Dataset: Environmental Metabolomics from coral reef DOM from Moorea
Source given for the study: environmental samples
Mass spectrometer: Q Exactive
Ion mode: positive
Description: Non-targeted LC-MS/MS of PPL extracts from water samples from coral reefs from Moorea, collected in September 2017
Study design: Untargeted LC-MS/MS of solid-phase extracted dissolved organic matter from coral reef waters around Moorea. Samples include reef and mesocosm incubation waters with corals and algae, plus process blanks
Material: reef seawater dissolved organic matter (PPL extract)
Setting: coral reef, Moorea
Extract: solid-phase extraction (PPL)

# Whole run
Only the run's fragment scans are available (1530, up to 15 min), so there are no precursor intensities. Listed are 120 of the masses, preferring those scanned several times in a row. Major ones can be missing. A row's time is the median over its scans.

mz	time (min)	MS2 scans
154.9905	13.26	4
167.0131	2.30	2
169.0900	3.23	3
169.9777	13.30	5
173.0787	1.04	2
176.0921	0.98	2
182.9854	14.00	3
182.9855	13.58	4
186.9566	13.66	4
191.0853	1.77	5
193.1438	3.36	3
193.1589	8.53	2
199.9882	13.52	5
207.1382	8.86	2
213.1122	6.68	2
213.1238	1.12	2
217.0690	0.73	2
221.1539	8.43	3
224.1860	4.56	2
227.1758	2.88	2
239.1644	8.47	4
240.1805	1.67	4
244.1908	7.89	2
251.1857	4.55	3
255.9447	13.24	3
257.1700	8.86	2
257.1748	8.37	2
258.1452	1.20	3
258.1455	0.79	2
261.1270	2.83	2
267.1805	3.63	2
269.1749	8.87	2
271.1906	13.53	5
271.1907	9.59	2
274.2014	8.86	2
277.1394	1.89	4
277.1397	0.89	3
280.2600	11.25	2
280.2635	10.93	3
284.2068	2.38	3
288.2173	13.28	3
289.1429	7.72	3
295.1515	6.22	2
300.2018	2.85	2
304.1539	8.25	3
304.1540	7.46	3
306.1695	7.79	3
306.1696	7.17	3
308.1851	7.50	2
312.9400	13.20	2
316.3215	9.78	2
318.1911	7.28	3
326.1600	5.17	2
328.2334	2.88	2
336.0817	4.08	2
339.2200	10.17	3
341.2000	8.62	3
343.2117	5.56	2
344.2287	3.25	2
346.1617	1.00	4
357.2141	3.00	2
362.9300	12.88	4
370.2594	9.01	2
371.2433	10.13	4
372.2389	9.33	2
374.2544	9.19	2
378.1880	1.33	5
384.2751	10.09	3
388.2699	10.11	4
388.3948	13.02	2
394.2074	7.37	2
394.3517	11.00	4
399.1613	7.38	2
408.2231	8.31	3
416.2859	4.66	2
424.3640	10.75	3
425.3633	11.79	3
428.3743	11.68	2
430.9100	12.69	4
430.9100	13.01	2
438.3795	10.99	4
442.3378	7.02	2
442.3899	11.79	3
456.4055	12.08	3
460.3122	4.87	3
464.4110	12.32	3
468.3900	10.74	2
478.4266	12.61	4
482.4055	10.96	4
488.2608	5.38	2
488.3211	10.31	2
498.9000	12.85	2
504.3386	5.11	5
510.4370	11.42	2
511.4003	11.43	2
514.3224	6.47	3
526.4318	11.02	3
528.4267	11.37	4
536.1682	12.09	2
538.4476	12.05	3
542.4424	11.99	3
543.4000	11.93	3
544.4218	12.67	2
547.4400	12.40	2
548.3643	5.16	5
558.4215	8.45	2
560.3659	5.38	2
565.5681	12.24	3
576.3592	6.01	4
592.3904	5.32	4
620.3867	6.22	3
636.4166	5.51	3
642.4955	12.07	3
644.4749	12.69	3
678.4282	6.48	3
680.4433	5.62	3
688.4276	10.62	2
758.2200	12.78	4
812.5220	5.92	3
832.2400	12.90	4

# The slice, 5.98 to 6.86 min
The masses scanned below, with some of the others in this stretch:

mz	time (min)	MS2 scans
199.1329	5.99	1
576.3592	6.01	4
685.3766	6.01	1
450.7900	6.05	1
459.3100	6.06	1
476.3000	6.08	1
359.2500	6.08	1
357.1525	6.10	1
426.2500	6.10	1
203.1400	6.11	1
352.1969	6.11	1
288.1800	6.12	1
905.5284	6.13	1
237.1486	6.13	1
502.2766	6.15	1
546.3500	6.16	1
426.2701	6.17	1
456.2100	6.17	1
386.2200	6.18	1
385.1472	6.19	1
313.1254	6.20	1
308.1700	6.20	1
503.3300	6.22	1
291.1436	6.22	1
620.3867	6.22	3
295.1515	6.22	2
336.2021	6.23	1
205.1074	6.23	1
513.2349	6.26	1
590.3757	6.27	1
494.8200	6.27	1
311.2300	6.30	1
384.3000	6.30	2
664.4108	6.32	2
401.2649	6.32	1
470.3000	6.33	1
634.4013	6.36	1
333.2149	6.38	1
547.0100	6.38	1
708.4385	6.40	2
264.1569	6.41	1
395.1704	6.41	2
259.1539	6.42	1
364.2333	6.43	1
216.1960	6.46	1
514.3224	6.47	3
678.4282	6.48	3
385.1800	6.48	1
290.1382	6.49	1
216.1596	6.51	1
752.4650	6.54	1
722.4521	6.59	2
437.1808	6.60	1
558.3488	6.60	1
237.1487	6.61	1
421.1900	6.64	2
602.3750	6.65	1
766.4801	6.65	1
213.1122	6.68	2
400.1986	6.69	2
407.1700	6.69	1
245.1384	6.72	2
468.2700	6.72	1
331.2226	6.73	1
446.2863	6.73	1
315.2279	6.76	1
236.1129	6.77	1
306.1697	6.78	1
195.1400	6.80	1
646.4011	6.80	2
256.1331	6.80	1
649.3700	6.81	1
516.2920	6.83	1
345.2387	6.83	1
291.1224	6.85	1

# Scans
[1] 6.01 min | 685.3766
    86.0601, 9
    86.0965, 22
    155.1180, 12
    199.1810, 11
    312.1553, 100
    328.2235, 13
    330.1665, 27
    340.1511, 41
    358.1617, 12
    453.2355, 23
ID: Ion formula probably C31H53N6O11+. Confidence 0.57.

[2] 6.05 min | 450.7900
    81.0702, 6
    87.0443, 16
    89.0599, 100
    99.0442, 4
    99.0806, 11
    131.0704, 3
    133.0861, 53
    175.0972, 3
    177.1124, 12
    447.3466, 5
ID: By mass alone: 133.0861 C6H13O3+, 99.0806 C6H11O+, 89.0599 C4H9O2+, 87.0443 C4H7O2+, 81.0702 C6H9+. Possible markers: 133.0861 (polyethylene glycol unit), 89.0599 (polyethylene glycol unit).

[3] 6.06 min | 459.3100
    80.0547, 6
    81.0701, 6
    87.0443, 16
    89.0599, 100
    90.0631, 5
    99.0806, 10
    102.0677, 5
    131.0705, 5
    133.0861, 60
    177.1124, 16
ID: By mass alone: 133.0861 C6H13O3+, 99.0806 C6H11O+, 89.0599 C4H9O2+, 87.0443 C4H7O2+, 81.0701 C6H9+. Possible markers: 133.0861 (polyethylene glycol unit), 89.0599 (polyethylene glycol unit).

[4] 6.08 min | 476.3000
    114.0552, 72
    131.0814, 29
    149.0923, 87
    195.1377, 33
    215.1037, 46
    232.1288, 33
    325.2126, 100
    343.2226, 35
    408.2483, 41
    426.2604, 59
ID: By mass alone: 149.0923 C5H13N2O3+, 131.0814 C5H11N2O2+, 114.0552 C5H8NO2+.

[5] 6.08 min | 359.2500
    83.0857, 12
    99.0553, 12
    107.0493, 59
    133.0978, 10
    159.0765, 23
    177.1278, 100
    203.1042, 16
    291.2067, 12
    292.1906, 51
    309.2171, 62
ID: By mass alone: 159.0765 C6H11N2O3+, 133.0978 C5H13N2O2+, 107.0493 C7H7O+, 99.0553 C4H7N2O+, 83.0857 C6H11+.

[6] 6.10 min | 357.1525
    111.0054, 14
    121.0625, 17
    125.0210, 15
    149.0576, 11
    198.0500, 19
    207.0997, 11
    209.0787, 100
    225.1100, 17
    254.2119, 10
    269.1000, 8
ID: Mass differences fit C5H8O4 to 225.1100. Tentative formulas, best first: C15H26NaO8+, score 0.25.

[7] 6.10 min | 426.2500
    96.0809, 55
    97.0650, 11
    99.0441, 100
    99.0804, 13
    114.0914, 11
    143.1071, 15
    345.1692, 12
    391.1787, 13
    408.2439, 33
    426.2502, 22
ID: Ion C22H36NO7+, likely [M+H]+ of C22H35NO7; structure open. Confidence 0.84.

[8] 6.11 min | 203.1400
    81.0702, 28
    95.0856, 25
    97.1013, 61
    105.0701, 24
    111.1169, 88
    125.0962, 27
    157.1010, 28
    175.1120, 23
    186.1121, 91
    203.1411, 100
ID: Tentative formulas, best first: C9H19N2O3+, score 0.72. If C9H19N2O3+: peaks explained: 186.1121 C9H16NO3+, 125.0962 C8H13O+, 111.1169 C8H15+, 97.1013 C7H13+, 95.0856 C7H11+, 81.0702 C6H9+.

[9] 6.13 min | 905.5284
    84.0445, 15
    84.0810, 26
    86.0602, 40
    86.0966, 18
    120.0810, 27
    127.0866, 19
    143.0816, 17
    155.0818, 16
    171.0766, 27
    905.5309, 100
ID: By mass alone: 171.0766 C7H11N2O3+, 127.0866 C6H11N2O+, 120.0810 C8H10N+, 86.0602 C4H8NO+, 84.0810 C5H10N+. Possible markers: 120.0810 (phenylalanine immonium), 84.0810 (lysine or pipecolate immonium).

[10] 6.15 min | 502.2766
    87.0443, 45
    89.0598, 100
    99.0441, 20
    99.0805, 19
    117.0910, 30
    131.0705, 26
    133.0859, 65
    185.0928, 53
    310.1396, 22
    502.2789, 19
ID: By mass alone: 133.0859 C6H13O3+, 131.0705 C6H11O3+, 117.0910 C6H13O2+, 89.0598 C4H9O2+, 87.0443 C4H7O2+. Possible markers: 133.0859 (polyethylene glycol unit), 89.0598 (polyethylene glycol unit). Tentative formulas, best first: C23H40N3O9+, score 0.21.

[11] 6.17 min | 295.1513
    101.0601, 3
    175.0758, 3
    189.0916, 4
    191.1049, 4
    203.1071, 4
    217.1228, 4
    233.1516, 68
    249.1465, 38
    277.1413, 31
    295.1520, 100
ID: Mass differences fit H2O to 277.1413, CH2O2 to 249.1465. Ion formula probably C14H24NaO5+. Confidence 0.74.

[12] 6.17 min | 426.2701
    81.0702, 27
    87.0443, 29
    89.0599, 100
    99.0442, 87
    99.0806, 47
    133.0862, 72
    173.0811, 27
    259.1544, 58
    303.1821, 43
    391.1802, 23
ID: Ion C19H40NO9+, likely [M+NH4]+ of C19H36O9; structure open. Confidence 0.89.

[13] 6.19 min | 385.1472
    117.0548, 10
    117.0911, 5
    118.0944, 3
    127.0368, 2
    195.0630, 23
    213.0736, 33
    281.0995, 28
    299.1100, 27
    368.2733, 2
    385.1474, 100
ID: [M+Na]+ of C16H26O9, probably CC(O)CC(=O)OC(C)CC(=O)OC(C)CC(=O)OC(C)CC(=O)O. Confidence 0.77.
Candidates for C16H26O9 [M+Na]+, with the chance of each:
  CC(O)CC(=O)OC(C)CC(=O)OC(C)CC(=O)OC(C)CC(=O)O (77%)
  not listed (23%)

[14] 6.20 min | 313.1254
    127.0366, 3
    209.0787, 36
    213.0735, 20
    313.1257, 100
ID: Fragment formulas: 213.0735 C8H14NaO5+, 209.0787 C9H14NaO4+, 127.0366 C4H8NaO3+. [M+Na]+ of C13H22O7; best candidate, uncertain: COC(=O)CC(C)OC(=O)CC(C)OC(=O)CC(C)O. Confidence 0.61.
Candidates for C13H22O7 [M+Na]+, with the chance of each:
  COC(=O)CC(C)OC(=O)CC(C)OC(=O)CC(C)O (61%)
  not listed (39%)

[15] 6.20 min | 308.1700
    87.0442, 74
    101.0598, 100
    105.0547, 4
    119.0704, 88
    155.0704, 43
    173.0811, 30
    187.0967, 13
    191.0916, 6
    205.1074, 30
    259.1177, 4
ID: Comes out with scan 14, and the two masses fit one molecule, C13H22O7, as [M+Na]+ there and [M+NH4]+ here. [M+NH4]+ of C13H22O7; best candidate, uncertain: COC(=O)CC(C)OC(=O)CC(C)OC(=O)CC(C)O. Confidence 0.51. Likely class: Carboxylic acids and derivatives.
Candidates for C13H22O7 [M+NH4]+, with the chance of each:
  COC(=O)CC(C)OC(=O)CC(C)OC(=O)CC(C)O (51%)
  not listed (49%)

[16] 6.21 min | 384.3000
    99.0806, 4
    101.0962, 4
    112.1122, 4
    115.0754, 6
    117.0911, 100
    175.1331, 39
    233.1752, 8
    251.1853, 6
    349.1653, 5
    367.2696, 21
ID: By mass alone: 117.0911 C6H13O2+, 115.0754 C6H11O2+.

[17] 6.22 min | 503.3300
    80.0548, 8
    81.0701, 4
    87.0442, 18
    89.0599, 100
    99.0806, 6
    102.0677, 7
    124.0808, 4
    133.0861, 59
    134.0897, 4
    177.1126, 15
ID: Ion formula probably C30H48O4P+. The call may need more than this one scan.

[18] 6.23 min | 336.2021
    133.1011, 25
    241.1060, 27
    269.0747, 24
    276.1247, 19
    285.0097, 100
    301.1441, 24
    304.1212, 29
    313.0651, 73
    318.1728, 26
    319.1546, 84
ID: Ion formula probably C15H30NO7+. This ion alone may not settle the call.

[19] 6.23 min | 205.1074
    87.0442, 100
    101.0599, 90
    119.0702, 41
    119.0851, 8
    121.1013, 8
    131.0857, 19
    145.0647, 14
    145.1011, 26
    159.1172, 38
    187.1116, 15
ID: Ion formula probably C9H17O5+. A better scan would help confirm this. Confidence 0.74.

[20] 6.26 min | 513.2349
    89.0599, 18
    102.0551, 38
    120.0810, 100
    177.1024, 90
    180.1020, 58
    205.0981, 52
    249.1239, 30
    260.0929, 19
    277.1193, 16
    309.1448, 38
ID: Ion C26H33N4O7+, likely [M+H]+ of C26H32N4O7; structure open. Confidence 1.00. Likely class: Polypeptides.

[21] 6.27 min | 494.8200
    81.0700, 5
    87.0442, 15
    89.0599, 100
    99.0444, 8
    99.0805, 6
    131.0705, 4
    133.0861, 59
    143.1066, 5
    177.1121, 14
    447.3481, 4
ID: By mass alone: 133.0861 C6H13O3+, 99.0805 C6H11O+, 99.0444 C5H7O2+, 89.0599 C4H9O2+, 87.0442 C4H7O2+. Possible markers: 133.0861 (polyethylene glycol unit), 89.0599 (polyethylene glycol unit).

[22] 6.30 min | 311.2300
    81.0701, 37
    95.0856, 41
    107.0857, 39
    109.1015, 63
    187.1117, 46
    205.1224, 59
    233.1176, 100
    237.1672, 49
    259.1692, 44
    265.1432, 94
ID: By mass alone: 109.1015 C8H13+, 107.0857 C8H11+, 95.0856 C7H11+, 81.0701 C6H9+.

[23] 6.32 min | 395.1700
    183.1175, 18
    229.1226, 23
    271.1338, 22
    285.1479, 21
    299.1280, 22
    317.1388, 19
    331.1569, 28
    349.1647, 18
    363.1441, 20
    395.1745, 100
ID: Mass differences fit CH4O to 363.1441, CH2O2 to 349.1647.

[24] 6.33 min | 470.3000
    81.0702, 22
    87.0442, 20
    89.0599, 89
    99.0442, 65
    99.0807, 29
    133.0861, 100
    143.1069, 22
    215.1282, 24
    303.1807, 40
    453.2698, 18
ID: By mass alone: 133.0861 C6H13O3+, 99.0807 C6H11O+, 99.0442 C5H7O2+, 89.0599 C4H9O2+, 81.0702 C6H9+. Possible markers: 133.0861 (polyethylene glycol unit), 89.0599 (polyethylene glycol unit).

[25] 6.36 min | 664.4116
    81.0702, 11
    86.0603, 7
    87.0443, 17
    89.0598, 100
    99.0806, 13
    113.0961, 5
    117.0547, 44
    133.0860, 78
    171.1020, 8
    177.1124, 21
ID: Ion C29H62NO15+, likely [M+NH4]+ of C29H58O15; structure open. Confidence 0.90.

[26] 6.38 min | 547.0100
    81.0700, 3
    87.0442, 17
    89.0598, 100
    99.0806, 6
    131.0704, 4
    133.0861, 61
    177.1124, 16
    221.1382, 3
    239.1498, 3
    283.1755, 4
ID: By mass alone: 133.0861 C6H13O3+, 99.0806 C6H11O+, 89.0598 C4H9O2+, 87.0442 C4H7O2+. Possible markers: 133.0861 (polyethylene glycol unit), 89.0598 (polyethylene glycol unit).

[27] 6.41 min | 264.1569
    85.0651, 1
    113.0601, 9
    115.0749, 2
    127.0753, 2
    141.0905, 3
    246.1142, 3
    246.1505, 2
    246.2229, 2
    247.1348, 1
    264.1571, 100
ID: Ion formula C13H23NNaO3+; adduct and structure open. This ion alone may not settle the call. Confidence 0.97.

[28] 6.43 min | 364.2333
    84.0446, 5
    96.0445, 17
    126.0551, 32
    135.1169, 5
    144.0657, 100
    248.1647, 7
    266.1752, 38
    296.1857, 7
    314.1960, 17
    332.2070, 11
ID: Ion C17H34NO7+, likely [M+H]+ of C17H33NO7; structure open. Confidence 0.98. Likely class: Organooxygen compounds.

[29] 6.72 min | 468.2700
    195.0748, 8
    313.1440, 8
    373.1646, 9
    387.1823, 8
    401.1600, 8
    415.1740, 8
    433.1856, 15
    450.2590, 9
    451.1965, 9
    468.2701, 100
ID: Mass differences fit H2O to 450.2590. Ion formula probably C21H39N3NaO7+. This ion alone may not settle the call.

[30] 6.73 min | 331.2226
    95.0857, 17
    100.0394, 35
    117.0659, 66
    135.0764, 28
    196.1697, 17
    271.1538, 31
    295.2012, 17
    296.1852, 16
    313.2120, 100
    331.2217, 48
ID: Ion C16H31N2O5+, likely [M+H]+ of C16H30N2O5; structure open. Confidence 0.90.

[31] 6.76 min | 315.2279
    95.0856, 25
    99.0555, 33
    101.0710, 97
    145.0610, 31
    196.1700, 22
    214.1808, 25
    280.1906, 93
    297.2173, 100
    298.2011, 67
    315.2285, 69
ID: Assigned ions: 298.2011 C16H28NO4+, 297.2173 C16H29N2O3+, 280.1906 C16H26NO3+, 145.0610 C5H9N2O3+, 101.0710 C4H9N2O+, 99.0555 C4H7N2O+. Ion C16H31N2O4+, likely [M+H]+ of C16H30N2O4; structure open. Confidence 0.78.
Candidates for C16H30N2O4 [M+H]+, with the chance of each:
  CCCCCCC=CCC(O)CC(=O)NC(CCN)C(=O)O (in silico) (17%)
  not listed (83%)

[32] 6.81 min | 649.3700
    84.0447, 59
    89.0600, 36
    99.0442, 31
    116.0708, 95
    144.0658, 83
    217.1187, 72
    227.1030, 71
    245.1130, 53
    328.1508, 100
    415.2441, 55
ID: By mass alone: 144.0658 C6H10NO3+, 116.0708 C5H10NO2+, 99.0442 C5H7O2+, 89.0600 C4H9O2+, 84.0447 C4H6NO+. Possible markers: 89.0600 (polyethylene glycol unit), 84.0447 (glutamate or glutamine fragment).

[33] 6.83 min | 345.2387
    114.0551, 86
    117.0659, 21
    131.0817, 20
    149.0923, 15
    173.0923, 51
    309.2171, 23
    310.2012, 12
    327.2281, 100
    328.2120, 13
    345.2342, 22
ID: Ion C17H33N2O5+, likely [M+H]+ of C17H32N2O5; structure open. Confidence 0.88.

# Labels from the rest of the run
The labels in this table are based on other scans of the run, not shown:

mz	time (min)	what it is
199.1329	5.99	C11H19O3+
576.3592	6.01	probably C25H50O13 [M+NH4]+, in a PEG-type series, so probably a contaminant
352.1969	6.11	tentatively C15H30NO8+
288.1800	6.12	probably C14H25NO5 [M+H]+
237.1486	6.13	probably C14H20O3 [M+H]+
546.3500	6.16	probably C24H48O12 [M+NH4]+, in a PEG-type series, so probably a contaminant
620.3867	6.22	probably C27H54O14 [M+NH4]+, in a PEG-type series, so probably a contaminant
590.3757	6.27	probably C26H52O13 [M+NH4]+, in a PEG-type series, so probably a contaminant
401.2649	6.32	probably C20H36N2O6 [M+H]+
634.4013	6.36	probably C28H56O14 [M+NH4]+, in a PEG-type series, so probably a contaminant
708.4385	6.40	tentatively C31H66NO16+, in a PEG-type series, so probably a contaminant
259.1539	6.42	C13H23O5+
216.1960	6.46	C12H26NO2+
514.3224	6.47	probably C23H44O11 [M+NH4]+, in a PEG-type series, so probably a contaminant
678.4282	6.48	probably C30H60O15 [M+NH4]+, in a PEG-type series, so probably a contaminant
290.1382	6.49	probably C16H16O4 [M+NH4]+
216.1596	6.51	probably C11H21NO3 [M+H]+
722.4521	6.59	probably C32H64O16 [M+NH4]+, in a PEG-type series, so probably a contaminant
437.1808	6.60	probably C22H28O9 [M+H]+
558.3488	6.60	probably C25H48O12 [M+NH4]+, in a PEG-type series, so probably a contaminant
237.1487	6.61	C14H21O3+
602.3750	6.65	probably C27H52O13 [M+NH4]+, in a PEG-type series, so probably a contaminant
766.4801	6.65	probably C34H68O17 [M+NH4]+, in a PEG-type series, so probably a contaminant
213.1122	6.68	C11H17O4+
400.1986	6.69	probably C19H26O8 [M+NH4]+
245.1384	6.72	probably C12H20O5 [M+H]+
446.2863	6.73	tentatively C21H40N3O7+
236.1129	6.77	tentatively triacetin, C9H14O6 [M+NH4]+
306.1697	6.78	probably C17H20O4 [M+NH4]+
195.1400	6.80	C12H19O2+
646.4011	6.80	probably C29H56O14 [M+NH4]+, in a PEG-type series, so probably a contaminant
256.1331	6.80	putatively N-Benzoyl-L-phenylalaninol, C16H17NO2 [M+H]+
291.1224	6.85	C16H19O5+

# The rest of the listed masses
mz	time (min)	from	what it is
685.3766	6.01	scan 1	tentatively C31H53N6O11+
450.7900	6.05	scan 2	no label
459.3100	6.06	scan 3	no label
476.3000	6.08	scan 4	no label
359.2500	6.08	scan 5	no label
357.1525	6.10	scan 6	no label
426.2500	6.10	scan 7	probably C22H35NO7 [M+H]+
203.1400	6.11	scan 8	no label
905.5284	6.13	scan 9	no label
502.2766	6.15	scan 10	no label
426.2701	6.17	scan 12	probably C19H36O9 [M+NH4]+
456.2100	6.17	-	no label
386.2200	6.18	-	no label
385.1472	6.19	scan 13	likely CC(O)CC(=O)OC(C)CC(=O)OC(C)CC(=O)OC(C)CC(=O)O, C16H26O9 [M+Na]+
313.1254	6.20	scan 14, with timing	probably [M+Na]+ of the molecule that gives 308.1700 (tentatively COC(=O)CC(C)OC(=O)CC(C)OC(=O)CC(C)O)
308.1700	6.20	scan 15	tentatively COC(=O)CC(C)OC(=O)CC(C)OC(=O)CC(C)O, C13H22O7 [M+NH4]+
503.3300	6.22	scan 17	tentatively C30H48O4P+
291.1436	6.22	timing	probably [M+H]+ of the molecule that gives 308.1700 (tentatively COC(=O)CC(C)OC(=O)CC(C)OC(=O)CC(C)O)
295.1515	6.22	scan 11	tentatively C14H24NaO5+
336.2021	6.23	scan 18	tentatively C15H30NO7+
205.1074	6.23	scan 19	tentatively C9H17O5+
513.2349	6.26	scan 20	probably C26H32N4O7 [M+H]+
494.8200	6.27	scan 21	no label
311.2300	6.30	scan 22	no label
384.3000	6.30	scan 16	no label
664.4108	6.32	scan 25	probably C29H58O15 [M+NH4]+, in a PEG-type series, so probably a contaminant
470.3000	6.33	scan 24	no label
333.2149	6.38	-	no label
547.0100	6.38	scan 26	no label
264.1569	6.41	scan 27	probably C13H23NNaO3+
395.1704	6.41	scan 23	no label
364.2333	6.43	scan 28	probably C17H33NO7 [M+H]+
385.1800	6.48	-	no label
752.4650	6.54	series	probably an ethoxylated polymer, in a series 44.026 Da apart in neutral mass
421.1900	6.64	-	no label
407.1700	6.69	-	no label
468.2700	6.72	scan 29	tentatively C21H39N3NaO7+
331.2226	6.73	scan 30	probably C16H30N2O5 [M+H]+
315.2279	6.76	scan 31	probably C16H30N2O4 [M+H]+
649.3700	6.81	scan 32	no label
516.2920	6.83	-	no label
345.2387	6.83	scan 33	probably C17H32N2O5 [M+H]+

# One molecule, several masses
- At 6.20 min, 3 masses probably come from one molecule, tentatively COC(=O)CC(C)OC(=O)CC(C)OC(=O)CC(C)O (C13H22O7): 308.1700 [M+NH4]+, 291.1436 [M+H]+ and 313.1254 [M+Na]+.